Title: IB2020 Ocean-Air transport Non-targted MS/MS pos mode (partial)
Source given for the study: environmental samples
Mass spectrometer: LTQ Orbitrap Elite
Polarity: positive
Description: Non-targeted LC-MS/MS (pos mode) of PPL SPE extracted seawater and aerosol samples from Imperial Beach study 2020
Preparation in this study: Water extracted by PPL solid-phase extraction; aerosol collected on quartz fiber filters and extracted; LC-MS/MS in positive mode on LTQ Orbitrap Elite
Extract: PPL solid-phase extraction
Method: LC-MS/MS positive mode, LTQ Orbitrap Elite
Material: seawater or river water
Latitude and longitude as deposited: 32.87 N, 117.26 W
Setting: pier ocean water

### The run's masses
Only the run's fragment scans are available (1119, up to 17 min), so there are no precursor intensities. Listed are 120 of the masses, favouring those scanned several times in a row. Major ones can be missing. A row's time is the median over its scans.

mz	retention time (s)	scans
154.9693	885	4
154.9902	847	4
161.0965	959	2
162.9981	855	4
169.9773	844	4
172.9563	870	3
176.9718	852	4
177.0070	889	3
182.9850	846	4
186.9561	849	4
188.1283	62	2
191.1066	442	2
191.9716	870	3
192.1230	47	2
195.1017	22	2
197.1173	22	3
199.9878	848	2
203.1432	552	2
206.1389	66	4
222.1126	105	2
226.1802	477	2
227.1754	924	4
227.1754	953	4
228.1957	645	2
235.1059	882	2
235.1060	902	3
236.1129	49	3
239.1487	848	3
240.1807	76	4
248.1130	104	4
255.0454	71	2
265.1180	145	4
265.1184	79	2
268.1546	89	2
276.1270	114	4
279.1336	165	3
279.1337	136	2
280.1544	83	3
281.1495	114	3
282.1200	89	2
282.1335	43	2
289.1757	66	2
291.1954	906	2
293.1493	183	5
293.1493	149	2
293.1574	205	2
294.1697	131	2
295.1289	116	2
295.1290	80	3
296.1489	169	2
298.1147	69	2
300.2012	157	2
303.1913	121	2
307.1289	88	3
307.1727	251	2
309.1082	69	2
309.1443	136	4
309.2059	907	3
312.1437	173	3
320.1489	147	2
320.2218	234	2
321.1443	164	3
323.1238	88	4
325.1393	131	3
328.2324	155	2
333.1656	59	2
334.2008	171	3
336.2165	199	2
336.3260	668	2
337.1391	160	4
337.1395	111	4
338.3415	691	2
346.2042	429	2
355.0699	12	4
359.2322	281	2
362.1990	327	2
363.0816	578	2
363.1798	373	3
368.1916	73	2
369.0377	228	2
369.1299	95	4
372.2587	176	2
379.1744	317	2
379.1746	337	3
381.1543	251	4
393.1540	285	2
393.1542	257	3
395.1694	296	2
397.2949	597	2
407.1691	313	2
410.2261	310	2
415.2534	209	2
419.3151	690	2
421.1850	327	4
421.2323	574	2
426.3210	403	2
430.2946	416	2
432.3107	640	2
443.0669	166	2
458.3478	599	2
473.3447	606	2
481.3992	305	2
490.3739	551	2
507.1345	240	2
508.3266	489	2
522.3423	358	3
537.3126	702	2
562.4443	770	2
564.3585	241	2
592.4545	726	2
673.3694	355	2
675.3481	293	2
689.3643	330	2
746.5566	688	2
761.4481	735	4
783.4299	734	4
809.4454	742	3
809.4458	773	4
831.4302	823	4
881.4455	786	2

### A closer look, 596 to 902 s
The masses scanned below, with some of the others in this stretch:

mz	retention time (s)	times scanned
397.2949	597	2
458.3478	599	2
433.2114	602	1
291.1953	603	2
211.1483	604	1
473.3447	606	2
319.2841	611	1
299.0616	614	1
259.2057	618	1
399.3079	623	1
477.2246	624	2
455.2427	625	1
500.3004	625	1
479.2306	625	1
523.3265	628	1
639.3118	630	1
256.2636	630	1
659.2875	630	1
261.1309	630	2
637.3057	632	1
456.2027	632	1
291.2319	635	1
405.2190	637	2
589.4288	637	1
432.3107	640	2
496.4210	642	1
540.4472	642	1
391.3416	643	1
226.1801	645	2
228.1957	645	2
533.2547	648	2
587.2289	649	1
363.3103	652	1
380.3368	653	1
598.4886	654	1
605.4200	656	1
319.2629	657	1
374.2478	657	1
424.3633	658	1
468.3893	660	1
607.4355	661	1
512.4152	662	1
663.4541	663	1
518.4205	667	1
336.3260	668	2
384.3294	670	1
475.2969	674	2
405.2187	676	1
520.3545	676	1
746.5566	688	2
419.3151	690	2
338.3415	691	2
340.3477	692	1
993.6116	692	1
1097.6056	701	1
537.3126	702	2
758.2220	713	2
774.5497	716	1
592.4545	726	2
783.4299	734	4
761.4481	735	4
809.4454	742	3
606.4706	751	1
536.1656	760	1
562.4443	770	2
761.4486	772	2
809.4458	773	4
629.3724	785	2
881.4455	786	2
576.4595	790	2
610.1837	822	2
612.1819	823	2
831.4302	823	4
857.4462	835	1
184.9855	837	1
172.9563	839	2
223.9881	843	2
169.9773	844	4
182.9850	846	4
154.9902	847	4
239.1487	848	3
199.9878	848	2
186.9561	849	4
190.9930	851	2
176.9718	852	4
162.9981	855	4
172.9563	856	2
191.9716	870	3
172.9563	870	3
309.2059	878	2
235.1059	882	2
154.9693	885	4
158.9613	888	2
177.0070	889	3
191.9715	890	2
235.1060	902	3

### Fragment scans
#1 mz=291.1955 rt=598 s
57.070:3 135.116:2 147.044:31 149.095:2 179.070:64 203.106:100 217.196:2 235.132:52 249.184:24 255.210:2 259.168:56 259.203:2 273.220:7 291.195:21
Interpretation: Ion formula C18H27O3+; adduct and structure open.
Fragment ions: 291.195 C18H27O3+ precursor | 259.168 C17H23O2+ (CH4O lost) | 249.184 C16H25O2+ (C2H2O lost) | 235.132 C14H19O3+ (C4H8 lost) | 203.106 C13H15O2+ (C5H12O lost) | 179.070 C10H11O3+ | 147.044 C9H7O2+

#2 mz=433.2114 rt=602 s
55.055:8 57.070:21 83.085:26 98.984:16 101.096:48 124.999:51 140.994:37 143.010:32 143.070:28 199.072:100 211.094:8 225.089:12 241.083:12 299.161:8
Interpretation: Fragments with one fitting formula: 143.070 C7H11O3+, 101.096 C6H13O+, 83.085 C6H11+.

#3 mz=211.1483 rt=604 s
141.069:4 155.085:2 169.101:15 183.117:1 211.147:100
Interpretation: Ion formula C16H19+; adduct and structure open.
Fragment ions: 211.147 C16H19+ precursor | 183.117 C14H15+ (C2H4 lost) | 169.101 C13H13+ (C3H6 lost) | 155.085 C12H11+ (C4H8 lost) | 141.069 C11H9+ (C5H10 lost)

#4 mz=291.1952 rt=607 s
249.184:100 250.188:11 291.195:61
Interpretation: Ion C18H27O3+, likely [M+H]+ of C18H26O3; structure open. This scan alone may not settle the call.
Fragment ions: 291.195 C18H27O3+ precursor | 249.184 C16H25O2+ (C2H2O lost)

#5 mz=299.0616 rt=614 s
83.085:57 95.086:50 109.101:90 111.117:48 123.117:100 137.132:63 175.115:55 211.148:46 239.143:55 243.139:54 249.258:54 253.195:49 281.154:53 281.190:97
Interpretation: Fragments with one fitting formula: 95.086 C7H11+, 83.085 C6H11+.

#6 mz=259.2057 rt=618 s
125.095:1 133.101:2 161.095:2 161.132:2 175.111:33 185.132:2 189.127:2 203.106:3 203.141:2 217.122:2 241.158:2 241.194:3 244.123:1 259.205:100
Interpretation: [M+H]+ of C18H26O; best candidate, uncertain: Tonalide, CC(=O)c1cc2c(cc1C)C(C)(C)C(C)CC2(C)C. Class: Tetralins.
Fragment ions: 259.205 C18H27O+ precursor | 241.194 C18H25+ (H2O lost) | 189.127 C13H17O+ (C5H10 lost) | 185.132 C14H17+ (C4H10O lost) | 175.111 C12H15O+ (C6H12 lost) | 161.132 C12H17+ (C6H10O lost) | 161.095 C11H13O+ (C7H14 lost) | 133.101 C10H13+ | 125.095 C8H13O+
Possible structures for C18H26O [M+H]+ (probability): 0.57 Tonalide, CC(=O)c1cc2c(cc1C)C(C)(C)C(C)CC2(C)C | 0.11 traseolide, CC(=O)c1cc2c(cc1C)C(C)(C)C(C)C2C(C)C | 0.04 1-(1,3,3,6-tetramethyl-1-propan-2-yl-2H-inden-5-yl)ethanone, CC(=O)c1cc2c(cc1C)C(C)(C(C)C)CC2(C)C | 0.28 not listed

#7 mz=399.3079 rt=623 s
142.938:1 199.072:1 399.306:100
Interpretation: Ion formula C21H44NaO5+; adduct and structure open. This ion alone may not settle the call.

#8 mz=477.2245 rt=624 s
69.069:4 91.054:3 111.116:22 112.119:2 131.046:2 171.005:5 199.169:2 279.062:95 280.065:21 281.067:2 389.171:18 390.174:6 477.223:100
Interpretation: [M+Na]+ of C27H34O6; a weak lead is CC(C)C(=O)OCC(C)(C)C(OC(=O)c1ccccc1C(=O)OCc1ccccc1)C(C)C or something close to it.
Fragment ions: 477.223 C27H34NaO6+ precursor | 389.171 C23H26NaO4+ (C4H8O2 lost) | 279.062 C15H12NaO4+ | 111.116 C8H15+ | 69.069 C5H9+

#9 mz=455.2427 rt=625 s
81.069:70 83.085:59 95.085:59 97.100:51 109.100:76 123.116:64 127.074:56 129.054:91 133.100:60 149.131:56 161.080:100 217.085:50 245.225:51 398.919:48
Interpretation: Comes out with scan 8, and together they fit one molecule, C27H34O6, as [M+Na]+ there and [M+H]+ here. That would make the ion C27H35O6+.
Fragment ions: 245.225 C18H29+ | 217.085 C13H13O3+ | 161.080 C7H13O4+ | 149.131 C11H17+ | 133.100 C10H13+ | 129.054 C6H9O3+ | 127.074 C7H11O2+ | 123.116 C9H15+ | 109.100 C8H13+ | 97.100 C7H13+ | 95.085 C7H11+ | 83.085 C6H11+ | 81.069 C6H9+

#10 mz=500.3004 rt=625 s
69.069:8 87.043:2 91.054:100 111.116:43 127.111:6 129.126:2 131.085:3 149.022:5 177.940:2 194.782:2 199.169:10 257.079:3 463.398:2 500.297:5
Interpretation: Ion C29H42NO6+, likely [M+NH4]+ of C29H38O6; structure open. Class: Benzene and substituted derivatives.
Fragment ions: 500.297 C29H42NO6+ precursor | 199.169 C12H23O2+ | 149.022 C8H5O3+ | 127.111 C8H15O+ | 111.116 C8H15+ | 91.054 C7H7+ | 69.069 C5H9+

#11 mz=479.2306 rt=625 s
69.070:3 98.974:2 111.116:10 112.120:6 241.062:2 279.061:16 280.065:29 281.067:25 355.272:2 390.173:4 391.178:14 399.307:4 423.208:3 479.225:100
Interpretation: Best ion formula, uncertain: C27H34NaO6+. What was isolated is the M+2 isotope of that ion.

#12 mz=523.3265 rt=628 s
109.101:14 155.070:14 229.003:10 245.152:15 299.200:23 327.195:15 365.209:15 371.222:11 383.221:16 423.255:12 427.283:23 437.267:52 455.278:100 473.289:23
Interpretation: Ion C29H47O8+, likely [M+H]+ of C29H46O8; structure open.
Fragment ions: 473.289 C28H41O6+ | 455.278 C28H39O5+ | 437.267 C28H37O4+ | 427.283 C27H39O4+ | 299.200 C20H27O2+ | 245.152 C16H21O2+ | 155.070 C8H11O3+ | 109.101 C8H13+

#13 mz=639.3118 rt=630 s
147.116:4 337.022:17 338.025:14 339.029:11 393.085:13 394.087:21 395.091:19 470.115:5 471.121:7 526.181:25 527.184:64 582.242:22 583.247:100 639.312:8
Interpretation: Best ion formula, uncertain: C33H51O8P2+. What was isolated is the M+2 isotope of that ion.

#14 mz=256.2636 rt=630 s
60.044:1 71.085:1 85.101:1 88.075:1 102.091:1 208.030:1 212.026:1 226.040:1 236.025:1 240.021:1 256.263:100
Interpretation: Ion formula C16H34NO+; adduct and structure open.
Fragment ions: 256.263 C16H34NO+ precursor | 102.091 C5H12NO+ | 88.075 C4H10NO+ | 85.101 C6H13+ | 71.085 C5H11+ | 60.044 C2H6NO+

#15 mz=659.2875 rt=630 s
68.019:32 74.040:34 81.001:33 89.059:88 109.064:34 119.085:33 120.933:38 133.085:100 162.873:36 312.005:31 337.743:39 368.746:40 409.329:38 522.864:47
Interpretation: [M+Na]+ of C33H50O8P2; best candidate, uncertain: CC(C)(C)c1ccc(OP2(=O)OCC3(CO2)COP(=O)(Oc2ccc(C(C)(C)C)cc2C(C)(C)C)OC3)c(C(C)(C)C)c1. This ion alone may not settle the call.
Fragment ions: 409.329 C25H45O4+ | 119.085 C9H11+ | 109.064 C7H9O+

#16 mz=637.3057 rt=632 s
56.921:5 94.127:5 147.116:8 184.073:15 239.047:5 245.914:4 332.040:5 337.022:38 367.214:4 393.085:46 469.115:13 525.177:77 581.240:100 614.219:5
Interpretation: Elutes with scan 15, and together they fit one molecule, C33H50O8P2, as [M+Na]+ there and [M+H]+ here. [M+H]+ of C33H50O8P2; best candidate, uncertain: CC(C)(C)c1ccc(OP2(=O)OCC3(CO2)COP(=O)(Oc2ccc(C(C)(C)C)cc2C(C)(C)C)OC3)c(C(C)(C)C)c1.
Fragment ions: 581.240 C29H43O8P2+ (C4H8 lost) | 525.177 C25H35O8P2+ | 469.115 C21H27O8P2+ | 393.085 C15H23O8P2+ | 367.214 C17H37O4P2+ | 337.022 C11H15O8P2+ | 147.116 C11H15+
Possible structures for C33H50O8P2 [M+H]+ (probability): 0.63 CC(C)(C)c1ccc(OP2(=O)OCC3(CO2)COP(=O)(Oc2ccc(C(C)(C)C)cc2C(C)(C)C)OC3)c(C(C)(C)C)c1 | 0.37 not listed

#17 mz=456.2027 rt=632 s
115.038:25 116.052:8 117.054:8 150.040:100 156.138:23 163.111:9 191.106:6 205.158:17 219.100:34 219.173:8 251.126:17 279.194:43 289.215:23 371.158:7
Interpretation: Best ion formula, uncertain: C26H34NO2S2+. This scan alone may not settle the call.
Fragment ions: 289.215 C19H29O2+ | 219.173 C15H23O+ | 205.158 C14H21O+ | 191.106 C12H15O2+ | 163.111 C11H15O+ | 156.138 C9H18NO+ | 150.040 C5H12NS2+ | 116.052 C5H10NS+

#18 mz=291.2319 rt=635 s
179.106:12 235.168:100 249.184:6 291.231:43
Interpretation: Ion C19H31O2+, likely [M+H]+ of C19H30O2; structure open.
Fragment ions: 291.231 C19H31O2+ precursor | 249.184 C16H25O2+ (C3H6 lost) | 235.168 C15H23O2+ (C4H8 lost) | 179.106 C11H15O2+

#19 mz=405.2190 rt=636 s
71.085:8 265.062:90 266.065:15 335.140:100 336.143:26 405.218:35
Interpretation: Ion C23H34O4P+, likely [M+H]+ of C23H33O4P; structure open.
Fragment ions: 405.218 C23H34O4P+ precursor | 335.140 C18H24O4P+ (C5H10 lost) | 265.062 C13H14O4P+ | 71.085 C5H11+
Possible structures for C23H33O4P [M+H]+ (probability): 0.17 CCC(C)(C)c1ccc(OP(=O)(OC)Oc2ccc(C(C)(C)CC)cc2)cc1 (in silico) | 0.83 not listed

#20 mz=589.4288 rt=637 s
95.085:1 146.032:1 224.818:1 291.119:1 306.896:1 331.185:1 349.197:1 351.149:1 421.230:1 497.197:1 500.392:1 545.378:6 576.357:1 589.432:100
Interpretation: Fragments with one fitting formula: 95.085 C7H11+.

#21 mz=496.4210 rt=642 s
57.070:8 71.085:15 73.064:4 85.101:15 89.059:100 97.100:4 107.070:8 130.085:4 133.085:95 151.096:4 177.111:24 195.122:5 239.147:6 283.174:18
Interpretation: Ion C26H58NO7+, likely [M+NH4]+ of C26H54O7; structure open.
Fragment ions: 283.174 C12H27O7+ | 239.147 C10H23O6+ | 195.122 C8H19O5+ | 107.070 C4H11O3+ | 85.101 C6H13+ | 71.085 C5H11+ | 57.070 C4H9+

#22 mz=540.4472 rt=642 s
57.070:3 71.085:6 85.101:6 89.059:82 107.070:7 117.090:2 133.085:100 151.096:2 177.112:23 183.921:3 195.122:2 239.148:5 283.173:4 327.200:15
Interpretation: [M+NH4]+ of C28H58O8; a weak lead is CCCCCCCCCCCCCCOCCOCCOCCOCCOCCOCCOCCO or something close to it.
Fragment ions: 327.200 C14H31O8+ | 239.148 C10H23O6+ | 107.070 C4H11O3+ | 85.101 C6H13+ | 71.085 C5H11+

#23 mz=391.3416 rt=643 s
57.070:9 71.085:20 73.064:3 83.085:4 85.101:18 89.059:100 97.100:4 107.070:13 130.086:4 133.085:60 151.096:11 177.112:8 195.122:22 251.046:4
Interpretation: [M+H]+ of C22H46O5; a weak lead is 2-[2-[2-(2-tetradecoxyethoxy)ethoxy]ethoxy]ethanol, CCCCCCCCCCCCCCOCCOCCOCCOCCO or something close to it. Class: Organooxygen compounds.
Fragment ions: 195.122 C8H19O5+ | 151.096 C6H15O4+ | 107.070 C4H11O3+ | 85.101 C6H13+ | 71.085 C5H11+ | 57.070 C4H9+

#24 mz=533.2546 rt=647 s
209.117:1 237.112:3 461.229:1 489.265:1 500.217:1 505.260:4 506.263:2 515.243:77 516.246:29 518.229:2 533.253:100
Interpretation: Best ion formula, uncertain: C33H33N4O3+.
Fragment ions: 533.253 C33H33N4O3+ precursor | 515.243 C33H31N4O2+ (H2O lost) | 237.112 C14H13N4+

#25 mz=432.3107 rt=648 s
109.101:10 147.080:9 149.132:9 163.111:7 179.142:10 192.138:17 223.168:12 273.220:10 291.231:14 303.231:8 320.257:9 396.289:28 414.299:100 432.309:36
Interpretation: Ion formula C26H42NO4+; adduct and structure open.
Fragment ions: 432.309 C26H42NO4+ precursor | 414.299 C26H40NO3+ (H2O lost) | 396.289 C26H38NO2+ (2 H2O lost) | 320.257 C20H34NO2+ | 303.231 C20H31O2+ | 291.231 C19H31O2+ | 273.220 C19H29O+ | 223.168 C14H23O2+ | 192.138 C12H18NO+ | 179.142 C12H19O+ | 163.111 C11H15O+ | 149.132 C11H17+ | 147.080 C10H11O+ | 109.101 C8H13+

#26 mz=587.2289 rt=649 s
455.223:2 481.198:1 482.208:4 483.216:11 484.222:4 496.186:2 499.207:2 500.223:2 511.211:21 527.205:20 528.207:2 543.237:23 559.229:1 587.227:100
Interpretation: Mass differences fit CO2 to 543.237, C2H4O2 to 527.205.

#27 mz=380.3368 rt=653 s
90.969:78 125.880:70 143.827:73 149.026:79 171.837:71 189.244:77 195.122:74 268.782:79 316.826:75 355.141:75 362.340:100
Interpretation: Ion formula C20H46NO5+; adduct and structure open. This scan alone may not settle the call.

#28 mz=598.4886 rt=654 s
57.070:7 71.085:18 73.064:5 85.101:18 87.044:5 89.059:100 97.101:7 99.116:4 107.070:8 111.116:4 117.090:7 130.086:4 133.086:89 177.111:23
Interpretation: [M+NH4]+ of C31H64O9; a weak lead is CCCCCCCCCCCCCCCOCCOCCOCCOCCOCCOCCOCCOCCO or something close to it.
Fragment ions: 117.090 C6H13O2+ | 111.116 C8H15+ | 107.070 C4H11O3+ | 99.116 C7H15+ | 97.101 C7H13+ | 87.044 C4H7O2+ | 85.101 C6H13+ | 73.064 C4H9O+ | 71.085 C5H11+ | 57.070 C4H9+

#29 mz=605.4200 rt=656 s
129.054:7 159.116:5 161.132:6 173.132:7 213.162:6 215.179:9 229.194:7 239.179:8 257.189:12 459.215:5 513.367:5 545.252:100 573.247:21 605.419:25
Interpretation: Fragments with one fitting formula: 173.132 C13H17+, 161.132 C12H17+, 159.116 C12H15+, 129.054 C6H9O3+.

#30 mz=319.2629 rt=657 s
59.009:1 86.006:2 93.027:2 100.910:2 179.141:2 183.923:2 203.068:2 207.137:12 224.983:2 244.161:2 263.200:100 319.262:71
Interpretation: Ion formula C21H35O2+; adduct and structure open.
Fragment ions: 319.262 C21H35O2+ precursor | 263.200 C17H27O2+ (C4H8 lost) | 207.137 C13H19O2+

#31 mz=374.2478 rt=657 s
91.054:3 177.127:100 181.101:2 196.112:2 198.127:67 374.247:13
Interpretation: Ion formula C26H32NO+; adduct and structure open.
Fragment ions: 374.247 C26H32NO+ precursor | 198.127 C14H16N+ | 177.127 C12H17O+

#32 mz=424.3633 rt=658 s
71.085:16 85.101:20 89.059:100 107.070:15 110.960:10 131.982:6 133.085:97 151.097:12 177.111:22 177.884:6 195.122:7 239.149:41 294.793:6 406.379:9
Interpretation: [M+NH4]+ of C22H46O6; probably Laureth-5, CCCCCCCCCCCCOCCOCCOCCOCCOCCO or a near isomer.
Fragment ions: 239.149 C10H23O6+ | 195.122 C8H19O5+ | 107.070 C4H11O3+ | 85.101 C6H13+ | 71.085 C5H11+
Possible structures for C22H46O6 [M+NH4]+ (probability): 0.23 Laureth-5, CCCCCCCCCCCCOCCOCCOCCOCCOCCO | 0.17 CCCCCCCCCCC(C)OCCOCCOCCOCCOCCO | 0.09 CCCCCCCCCC(CC)OCCOCCOCCOCCOCCO | 0.04 CCCCCCCC(CCCC)OCCOCCOCCOCCOCCO | 0.47 not listed

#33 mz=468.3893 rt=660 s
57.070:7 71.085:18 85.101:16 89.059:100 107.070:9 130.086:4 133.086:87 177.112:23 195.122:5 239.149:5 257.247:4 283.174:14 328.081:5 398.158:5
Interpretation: [M+NH4]+ of C24H50O7; a weak lead is Hexaethylene glycol monododecyl ether, CCCCCCCCCCCCOCCOCCOCCOCCOCCOCCO or something close to it.
Fragment ions: 283.174 C12H27O7+ | 257.247 C16H33O2+ | 239.149 C10H23O6+ | 195.122 C8H19O5+ | 107.070 C4H11O3+ | 85.101 C6H13+ | 71.085 C5H11+ | 57.070 C4H9+

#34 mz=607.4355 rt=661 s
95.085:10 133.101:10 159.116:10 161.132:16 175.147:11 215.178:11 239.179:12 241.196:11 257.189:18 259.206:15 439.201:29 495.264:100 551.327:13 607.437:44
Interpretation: Best ion formula, uncertain: C39H59O5+. This scan alone may not settle the call.

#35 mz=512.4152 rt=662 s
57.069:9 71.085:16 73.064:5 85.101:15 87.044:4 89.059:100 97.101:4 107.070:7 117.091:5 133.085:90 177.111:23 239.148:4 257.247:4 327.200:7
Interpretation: [M+NH4]+ of C26H54O8; a weak lead is Dodecylheptaglycol, CCCCCCCCCCCCOCCOCCOCCOCCOCCOCCOCCO or something close to it.
Fragment ions: 327.200 C14H31O8+ | 177.111 C8H17O4+ | 133.085 C6H13O3+ | 117.091 C6H13O2+ | 107.070 C4H11O3+ | 97.101 C7H13+ | 89.059 C4H9O2+ | 85.101 C6H13+ | 73.064 C4H9O+ | 71.085 C5H11+ | 57.069 C4H9+

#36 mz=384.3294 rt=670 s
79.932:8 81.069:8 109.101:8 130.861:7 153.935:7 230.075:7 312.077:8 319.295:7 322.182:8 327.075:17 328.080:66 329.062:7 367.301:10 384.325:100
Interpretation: Mass differences fit NH3 to 367.301. Fragments with one fitting formula: 109.101 C8H13+, 81.069 C6H9+.

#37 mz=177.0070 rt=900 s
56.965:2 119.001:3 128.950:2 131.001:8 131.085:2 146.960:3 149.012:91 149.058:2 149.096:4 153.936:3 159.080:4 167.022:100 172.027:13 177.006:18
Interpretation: Likely metal adduct ion.

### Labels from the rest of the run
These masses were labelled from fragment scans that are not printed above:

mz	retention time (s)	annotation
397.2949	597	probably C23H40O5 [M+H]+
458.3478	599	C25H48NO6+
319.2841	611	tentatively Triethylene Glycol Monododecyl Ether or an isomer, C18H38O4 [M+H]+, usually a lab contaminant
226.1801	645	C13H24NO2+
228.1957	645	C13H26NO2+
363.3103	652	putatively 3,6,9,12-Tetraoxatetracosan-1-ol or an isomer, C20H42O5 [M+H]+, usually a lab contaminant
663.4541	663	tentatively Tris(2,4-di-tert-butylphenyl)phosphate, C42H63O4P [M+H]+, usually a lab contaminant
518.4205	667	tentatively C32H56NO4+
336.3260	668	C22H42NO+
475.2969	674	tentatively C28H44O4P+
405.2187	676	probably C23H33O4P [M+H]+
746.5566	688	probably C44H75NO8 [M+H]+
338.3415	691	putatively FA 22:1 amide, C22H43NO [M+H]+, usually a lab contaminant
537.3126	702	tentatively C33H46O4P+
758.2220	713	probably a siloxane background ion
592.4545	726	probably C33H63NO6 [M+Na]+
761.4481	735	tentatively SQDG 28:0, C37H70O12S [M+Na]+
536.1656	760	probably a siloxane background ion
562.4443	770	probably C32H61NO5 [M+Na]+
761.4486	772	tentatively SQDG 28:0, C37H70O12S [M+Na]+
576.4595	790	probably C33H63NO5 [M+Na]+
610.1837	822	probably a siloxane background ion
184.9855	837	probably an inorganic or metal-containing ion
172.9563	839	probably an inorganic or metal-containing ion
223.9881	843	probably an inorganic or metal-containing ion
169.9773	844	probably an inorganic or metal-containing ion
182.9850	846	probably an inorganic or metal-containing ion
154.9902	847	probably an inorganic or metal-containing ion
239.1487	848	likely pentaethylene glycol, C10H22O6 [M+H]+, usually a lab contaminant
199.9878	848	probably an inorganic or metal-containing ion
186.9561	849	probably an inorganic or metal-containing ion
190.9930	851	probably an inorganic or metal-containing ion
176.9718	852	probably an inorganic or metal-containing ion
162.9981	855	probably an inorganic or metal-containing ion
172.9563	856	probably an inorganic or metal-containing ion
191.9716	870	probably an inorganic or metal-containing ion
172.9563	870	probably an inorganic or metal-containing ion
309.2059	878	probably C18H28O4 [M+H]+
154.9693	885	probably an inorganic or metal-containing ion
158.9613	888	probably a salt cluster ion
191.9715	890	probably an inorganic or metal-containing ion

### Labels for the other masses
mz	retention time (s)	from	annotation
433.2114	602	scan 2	no label
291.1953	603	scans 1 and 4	probably C18H26O3 [M+H]+
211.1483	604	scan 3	C16H19+
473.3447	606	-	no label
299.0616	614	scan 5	no label
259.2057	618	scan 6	tentatively Tonalide, C18H26O [M+H]+
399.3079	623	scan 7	probably C21H44NaO5+
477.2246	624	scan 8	tentatively CC(C)C(=O)OCC(C)(C)C(OC(=O)c1ccccc1C(=O)OCc1ccccc1)C(C)C or an isomer, C27H34O6 [M+Na]+, usually a lab contaminant
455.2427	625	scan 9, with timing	probably [M+H]+ of the molecule that gives 477.2246 (C27H34O6), usually a lab contaminant
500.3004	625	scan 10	probably C29H38O6 [M+NH4]+
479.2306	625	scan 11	perhaps an isotope peak of C27H34NaO6+
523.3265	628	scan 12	probably C29H46O8 [M+H]+
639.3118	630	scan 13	perhaps an isotope peak of C33H51O8P2+
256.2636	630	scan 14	C16H34NO+
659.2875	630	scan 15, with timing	probably [M+Na]+ of the molecule that gives 637.3057 (C33H50O8P2), usually a lab contaminant
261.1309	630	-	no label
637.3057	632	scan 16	tentatively CC(C)(C)c1ccc(OP2(=O)OCC3(CO2)COP(=O)(Oc2ccc(C(C)(C)C)cc2C(C)(C)C)OC3)c(C(C)(C)C)c1, C33H50O8P2 [M+H]+, usually a lab contaminant
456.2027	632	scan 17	tentatively C26H34NO2S2+
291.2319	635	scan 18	probably C19H30O2 [M+H]+
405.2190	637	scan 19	probably C23H33O4P [M+H]+
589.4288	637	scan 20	no label
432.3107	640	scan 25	C26H42NO4+
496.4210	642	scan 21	probably C26H54O7 [M+NH4]+
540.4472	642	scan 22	tentatively CCCCCCCCCCCCCCOCCOCCOCCOCCOCCOCCOCCO or an isomer, C28H58O8 [M+NH4]+, usually a lab contaminant
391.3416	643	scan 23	tentatively 2-[2-[2-(2-tetradecoxyethoxy)ethoxy]ethoxy]ethanol or an isomer, C22H46O5 [M+H]+, usually a lab contaminant
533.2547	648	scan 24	tentatively C33H33N4O3+
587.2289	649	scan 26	no label
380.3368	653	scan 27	probably C20H46NO5+, in a PEG-type series, so probably a contaminant
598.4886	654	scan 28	tentatively CCCCCCCCCCCCCCCOCCOCCOCCOCCOCCOCCOCCOCCO or an isomer, C31H64O9 [M+NH4]+, usually a lab contaminant
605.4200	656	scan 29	no label
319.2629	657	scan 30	C21H35O2+
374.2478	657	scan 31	C26H32NO+
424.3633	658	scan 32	likely Laureth-5 or an isomer, C22H46O6 [M+NH4]+, usually a lab contaminant
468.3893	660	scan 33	tentatively Hexaethylene glycol monododecyl ether or an isomer, C24H50O7 [M+NH4]+, usually a lab contaminant
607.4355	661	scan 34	tentatively C39H59O5+
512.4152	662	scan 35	tentatively Dodecylheptaglycol or an isomer, C26H54O8 [M+NH4]+, usually a lab contaminant
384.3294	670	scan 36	no label
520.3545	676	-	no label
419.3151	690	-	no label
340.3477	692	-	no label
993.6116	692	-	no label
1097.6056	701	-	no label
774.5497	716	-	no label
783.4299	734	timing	probably [M+2Na-H]+ of the molecule that gives 761.4481 (tentatively SQDG 28:0)
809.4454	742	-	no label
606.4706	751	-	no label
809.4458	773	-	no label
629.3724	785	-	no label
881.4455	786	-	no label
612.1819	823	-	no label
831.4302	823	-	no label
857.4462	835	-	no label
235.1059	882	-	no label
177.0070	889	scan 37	probably a metal adduct ion
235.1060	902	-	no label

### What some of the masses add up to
- At 624 s, 2 masses probably come from one molecule, tentatively CC(C)C(=O)OCC(C)(C)C(OC(=O)c1ccccc1C(=O)OCc1ccccc1)C(C)C or an isomer (C27H34O6), usually a lab contaminant: 477.2246 [M+Na]+ and 455.2427 [M+H]+.
- At 632 s, 2 masses probably come from one molecule, tentatively CC(C)(C)c1ccc(OP2(=O)OCC3(CO2)COP(=O)(Oc2ccc(C(C)(C)C)cc2C(C)(C)C)OC3)c(C(C)(C)C)c1 (C33H50O8P2), usually a lab contaminant: 637.3057 [M+H]+ and 659.2875 [M+Na]+.
- At 735 s, 2 masses probably come from one molecule, tentatively SQDG 28:0 (C37H70O12S): 761.4481 [M+Na]+ and 783.4299 [M+2Na-H]+.